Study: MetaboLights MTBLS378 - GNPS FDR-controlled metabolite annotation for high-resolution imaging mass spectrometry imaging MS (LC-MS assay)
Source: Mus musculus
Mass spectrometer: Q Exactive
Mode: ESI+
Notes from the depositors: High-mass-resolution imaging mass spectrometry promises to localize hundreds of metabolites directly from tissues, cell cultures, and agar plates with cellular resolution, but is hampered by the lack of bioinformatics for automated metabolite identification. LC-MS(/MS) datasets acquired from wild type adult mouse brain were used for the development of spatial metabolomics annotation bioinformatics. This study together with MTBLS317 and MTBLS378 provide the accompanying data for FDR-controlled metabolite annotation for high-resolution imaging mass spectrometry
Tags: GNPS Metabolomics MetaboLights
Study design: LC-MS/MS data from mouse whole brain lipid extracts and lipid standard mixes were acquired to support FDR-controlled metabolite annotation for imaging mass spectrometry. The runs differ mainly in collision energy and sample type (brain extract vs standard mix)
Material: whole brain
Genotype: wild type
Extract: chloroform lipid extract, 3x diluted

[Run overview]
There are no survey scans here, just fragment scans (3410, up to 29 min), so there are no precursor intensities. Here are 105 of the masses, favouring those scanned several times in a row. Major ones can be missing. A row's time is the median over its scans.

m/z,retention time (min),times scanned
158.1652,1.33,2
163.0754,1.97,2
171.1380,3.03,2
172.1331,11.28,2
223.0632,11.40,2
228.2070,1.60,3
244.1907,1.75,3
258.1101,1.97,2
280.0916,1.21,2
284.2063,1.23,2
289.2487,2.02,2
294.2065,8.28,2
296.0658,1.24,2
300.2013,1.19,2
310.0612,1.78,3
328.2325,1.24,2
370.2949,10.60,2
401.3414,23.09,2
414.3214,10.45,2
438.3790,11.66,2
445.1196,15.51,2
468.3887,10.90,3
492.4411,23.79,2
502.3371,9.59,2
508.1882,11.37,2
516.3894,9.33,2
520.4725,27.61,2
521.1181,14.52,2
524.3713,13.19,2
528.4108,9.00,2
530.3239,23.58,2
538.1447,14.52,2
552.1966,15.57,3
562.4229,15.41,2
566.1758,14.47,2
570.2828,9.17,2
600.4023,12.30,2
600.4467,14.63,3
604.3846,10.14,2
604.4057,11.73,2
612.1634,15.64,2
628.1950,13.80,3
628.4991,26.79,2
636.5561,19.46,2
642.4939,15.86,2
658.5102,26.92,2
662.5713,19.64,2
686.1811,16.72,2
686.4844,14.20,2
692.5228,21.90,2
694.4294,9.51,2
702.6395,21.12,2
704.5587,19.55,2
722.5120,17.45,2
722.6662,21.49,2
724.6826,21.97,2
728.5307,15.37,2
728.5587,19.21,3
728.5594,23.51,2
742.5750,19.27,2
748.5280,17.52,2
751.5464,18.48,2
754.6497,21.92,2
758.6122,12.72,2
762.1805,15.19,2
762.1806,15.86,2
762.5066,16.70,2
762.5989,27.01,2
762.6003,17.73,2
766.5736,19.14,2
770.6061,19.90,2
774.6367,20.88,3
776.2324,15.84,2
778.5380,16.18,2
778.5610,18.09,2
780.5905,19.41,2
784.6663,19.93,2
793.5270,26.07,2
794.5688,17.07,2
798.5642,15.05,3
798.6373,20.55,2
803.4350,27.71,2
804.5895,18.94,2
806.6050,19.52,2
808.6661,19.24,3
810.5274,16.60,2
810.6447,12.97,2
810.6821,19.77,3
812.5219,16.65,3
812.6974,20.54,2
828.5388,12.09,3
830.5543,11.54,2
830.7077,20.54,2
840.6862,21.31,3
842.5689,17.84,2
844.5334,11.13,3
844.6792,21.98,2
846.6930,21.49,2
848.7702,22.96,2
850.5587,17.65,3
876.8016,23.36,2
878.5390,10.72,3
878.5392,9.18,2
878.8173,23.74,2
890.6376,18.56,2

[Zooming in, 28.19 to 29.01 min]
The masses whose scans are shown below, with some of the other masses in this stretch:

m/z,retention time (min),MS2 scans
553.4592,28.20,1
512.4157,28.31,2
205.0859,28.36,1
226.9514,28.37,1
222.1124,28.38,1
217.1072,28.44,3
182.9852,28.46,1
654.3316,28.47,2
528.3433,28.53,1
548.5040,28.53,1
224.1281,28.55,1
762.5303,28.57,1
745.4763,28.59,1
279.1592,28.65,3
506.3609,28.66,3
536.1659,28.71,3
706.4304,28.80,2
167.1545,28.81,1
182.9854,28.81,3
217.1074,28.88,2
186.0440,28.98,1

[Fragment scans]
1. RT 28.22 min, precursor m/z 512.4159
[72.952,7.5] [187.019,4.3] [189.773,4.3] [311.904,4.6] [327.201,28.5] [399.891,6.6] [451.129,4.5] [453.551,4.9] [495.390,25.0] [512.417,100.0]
Precursor loses NH3 to 495.390. Ion formula C26H58NO8+; adduct and structure open. A better scan would help confirm this.

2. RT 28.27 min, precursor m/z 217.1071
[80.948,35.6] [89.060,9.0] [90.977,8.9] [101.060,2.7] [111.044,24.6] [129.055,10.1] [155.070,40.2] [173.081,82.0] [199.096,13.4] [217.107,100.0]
Precursor loses H2O to 199.096. Ion C10H17O5+, likely [M+H]+ of C10H16O5; structure open.
Ranked candidates:
- 0.29 Lactone G (AA-DEG), O=C1CCCCC(=O)OCCOCCO1 as [M+H]+
- 0.05 bis(2-hydroxyethyl) hexanedioate, O=C(CCCCC(=O)OCCO)OCCO as [M+H-H2O]+
- 0.66 none of these

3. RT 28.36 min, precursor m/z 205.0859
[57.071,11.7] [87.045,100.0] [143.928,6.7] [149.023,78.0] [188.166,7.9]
Precursor loses C4H8 to 149.023. [M+H-H2O]+ of C12H14O4, probably Monobutyl phthalate, CCCCOC(=O)c1ccccc1C(=O)O.
Ranked candidates for C12H14O4 [M+H-H2O]+:
- 0.80 Monobutyl phthalate, CCCCOC(=O)c1ccccc1C(=O)O
- 0.20 none of these

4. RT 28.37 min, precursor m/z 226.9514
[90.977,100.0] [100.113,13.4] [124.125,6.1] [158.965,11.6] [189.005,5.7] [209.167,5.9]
Likely salt cluster ion.

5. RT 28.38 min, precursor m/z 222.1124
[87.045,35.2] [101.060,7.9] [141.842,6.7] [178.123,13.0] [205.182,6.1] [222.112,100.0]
Ion C12H16NO3+, likely [M+H]+ of C12H15NO3; structure open.

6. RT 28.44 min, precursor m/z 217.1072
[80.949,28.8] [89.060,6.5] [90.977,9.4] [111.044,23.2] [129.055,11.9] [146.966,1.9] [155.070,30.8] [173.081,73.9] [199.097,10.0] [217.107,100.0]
Precursor loses H2O to 199.097. Ion C10H17O5+, likely [M+H]+ of C10H16O5; structure open.
Ranked candidates:
- 0.29 Lactone G (AA-DEG), O=C1CCCCC(=O)OCCOCCO1 as [M+H]+
- 0.05 bis(2-hydroxyethyl) hexanedioate, O=C(CCCCC(=O)OCCO)OCCO as [M+H-H2O]+
- 0.66 none of these

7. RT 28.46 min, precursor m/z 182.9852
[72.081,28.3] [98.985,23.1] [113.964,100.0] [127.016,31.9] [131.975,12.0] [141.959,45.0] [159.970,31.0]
Likely inorganic or metal-containing ion.

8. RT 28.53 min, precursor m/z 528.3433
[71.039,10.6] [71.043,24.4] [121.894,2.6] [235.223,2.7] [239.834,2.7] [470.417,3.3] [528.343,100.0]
Ion formula C26H52NNaO6P+; adduct and structure open. A better scan would help confirm this.

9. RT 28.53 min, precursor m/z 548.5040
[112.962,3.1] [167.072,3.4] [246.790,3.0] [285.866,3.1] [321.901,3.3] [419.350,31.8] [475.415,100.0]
Likely Irganox 1076, CCCCCCCCCCCCCCCCCCOC(=O)CCc1cc(C(C)(C)C)c(O)c(C(C)(C)C)c1 or a close isomer (C35H62O3, [M+NH4]+). Likely class: Fatty Acyls.

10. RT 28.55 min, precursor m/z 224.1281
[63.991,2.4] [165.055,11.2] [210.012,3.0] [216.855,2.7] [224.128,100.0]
Precursor loses C3H9N to 165.055. Tentative composition C12H18NO3+.

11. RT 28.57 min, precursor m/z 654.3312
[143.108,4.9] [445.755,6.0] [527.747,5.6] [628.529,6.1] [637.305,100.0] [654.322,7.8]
Precursor loses NH3 to 637.305. Ion C33H54NO8P2+, likely [M+NH4]+ of C33H50O8P2; structure open. A better scan would help confirm this.
Ranked candidates for C33H50O8P2 [M+NH4]+:
- 0.32 CC(C)(C)c1ccc(OP2(=O)OCC3(CO2)COP(=O)(Oc2ccc(C(C)(C)C)cc2C(C)(C)C)OC3)c(C(C)(C)C)c1
- 0.04 CC(C)(C)c1cccc(C(C)(C)C)c1OP1(=O)OCC2(CO1)COP(=O)(Oc1c(C(C)(C)C)cccc1C(C)(C)C)OC2 (in silico)
- 0.64 none of these

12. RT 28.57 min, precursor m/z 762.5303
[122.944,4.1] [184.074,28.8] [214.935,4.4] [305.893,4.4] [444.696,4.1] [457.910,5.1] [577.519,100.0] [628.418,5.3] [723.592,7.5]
Level 3: PS 34:1 | C40H76NO10P | [M+H]+. Only the total of carbons and double bonds is known.

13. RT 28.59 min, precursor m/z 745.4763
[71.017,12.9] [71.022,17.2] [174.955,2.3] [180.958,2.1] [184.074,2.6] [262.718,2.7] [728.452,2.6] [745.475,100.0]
Precursor loses NH3 to 728.452. Tentative composition C38H70N2O10P+. A better scan would help confirm this.

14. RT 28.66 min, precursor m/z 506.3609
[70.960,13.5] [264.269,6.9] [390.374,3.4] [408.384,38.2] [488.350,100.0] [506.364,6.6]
Precursor loses H2O to 488.350, H3PO4 to 408.384. Ion C26H53NO6P+, likely [M+H]+ of C26H52NO6P; structure open. Likely class: Sphingolipids.

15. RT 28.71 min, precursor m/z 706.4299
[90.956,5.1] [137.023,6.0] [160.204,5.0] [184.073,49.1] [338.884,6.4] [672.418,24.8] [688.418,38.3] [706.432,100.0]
Precursor loses H2O to 688.418. Tentative composition C35H65NO11P+.

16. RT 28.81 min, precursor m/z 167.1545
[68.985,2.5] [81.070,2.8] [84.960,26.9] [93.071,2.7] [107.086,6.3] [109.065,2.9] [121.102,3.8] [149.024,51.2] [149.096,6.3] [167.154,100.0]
Tentative composition C10H19N2+. This spectrum alone may not be enough to confirm it.

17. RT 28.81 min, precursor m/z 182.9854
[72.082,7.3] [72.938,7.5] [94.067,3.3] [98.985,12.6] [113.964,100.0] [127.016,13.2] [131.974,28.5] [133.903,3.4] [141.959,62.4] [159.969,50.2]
Likely inorganic or metal-containing ion.

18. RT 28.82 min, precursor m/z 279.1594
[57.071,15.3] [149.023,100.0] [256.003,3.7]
[M+H]+ of C16H22O4; a weak lead is Dibutyl phthalate, CCCCOC(=O)c1ccccc1C(=O)OCCCC or something close to it. Likely class: Benzene and substituted derivatives.

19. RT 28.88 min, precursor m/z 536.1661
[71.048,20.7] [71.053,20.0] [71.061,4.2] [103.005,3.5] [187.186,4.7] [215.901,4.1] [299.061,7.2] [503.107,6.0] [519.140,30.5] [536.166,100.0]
Likely siloxane background ion. A better scan would help confirm this.

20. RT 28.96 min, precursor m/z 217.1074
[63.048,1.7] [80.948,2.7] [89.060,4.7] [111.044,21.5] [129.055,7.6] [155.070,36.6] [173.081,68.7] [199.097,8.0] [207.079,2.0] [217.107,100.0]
Precursor loses H2O to 199.097. Tentatively Lactone G (AA-DEG), O=C1CCCCC(=O)OCCOCCO1 (C10H16O5, [M+H]+). A better scan would help confirm this.
Ranked candidates for C10H16O5 [M+H]+:
- 0.58 Lactone G (AA-DEG), O=C1CCCCC(=O)OCCOCCO1
- 0.42 none of these

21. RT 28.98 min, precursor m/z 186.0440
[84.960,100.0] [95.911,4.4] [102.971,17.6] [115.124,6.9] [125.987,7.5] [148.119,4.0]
Probably not a sample metabolite as such: calcium adduct ion, CaC6H12NO3+.

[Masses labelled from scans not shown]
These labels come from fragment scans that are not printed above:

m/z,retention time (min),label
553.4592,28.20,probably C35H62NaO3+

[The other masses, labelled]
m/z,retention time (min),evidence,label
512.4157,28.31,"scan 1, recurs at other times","probably C26H58NO8+ (perhaps background, or a peak's tail)"
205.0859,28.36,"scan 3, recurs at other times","likely Monobutyl phthalate, C12H14O4 [M+H-H2O]+, usually a lab contaminant (perhaps background, or a peak's tail)"
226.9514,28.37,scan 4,probably a salt cluster ion
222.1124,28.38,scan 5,probably C12H15NO3 [M+H]+
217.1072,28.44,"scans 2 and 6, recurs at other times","probably C10H16O5 [M+H]+ (perhaps background, or a peak's tail)"
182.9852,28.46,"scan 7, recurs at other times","probably an inorganic or metal-containing ion (perhaps background, or a peak's tail)"
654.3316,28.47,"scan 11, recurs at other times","probably C33H50O8P2 [M+NH4]+ (perhaps background, or a peak's tail)"
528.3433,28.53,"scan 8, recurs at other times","probably C26H52NNaO6P+ (perhaps background, or a peak's tail)"
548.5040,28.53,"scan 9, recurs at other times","likely Irganox 1076 or an isomer, C35H62O3 [M+NH4]+, usually a lab contaminant (perhaps background, or a peak's tail)"
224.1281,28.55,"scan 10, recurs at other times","tentatively C12H18NO3+ (perhaps background, or a peak's tail)"
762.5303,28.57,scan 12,"PS 34:1, C40H76NO10P [M+H]+"
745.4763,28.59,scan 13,tentatively C38H70N2O10P+
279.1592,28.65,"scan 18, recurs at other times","tentatively Dibutyl phthalate or an isomer, C16H22O4 [M+H]+, usually a lab contaminant (perhaps background, or a peak's tail)"
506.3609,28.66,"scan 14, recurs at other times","probably C26H52NO6P [M+H]+ (perhaps background, or a peak's tail)"
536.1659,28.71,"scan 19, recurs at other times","probably a siloxane background ion (perhaps background, or a peak's tail)"
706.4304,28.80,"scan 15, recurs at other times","tentatively C35H65NO11P+ (perhaps background, or a peak's tail)"
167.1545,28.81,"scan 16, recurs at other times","tentatively C10H19N2+ (perhaps background, or a peak's tail)"
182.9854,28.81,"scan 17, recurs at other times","probably an inorganic or metal-containing ion (perhaps background, or a peak's tail)"
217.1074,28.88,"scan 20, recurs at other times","tentatively Lactone G (AA-DEG), C10H16O5 [M+H]+, usually a lab contaminant (perhaps background, or a peak's tail)"
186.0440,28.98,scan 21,probably a calcium adduct ion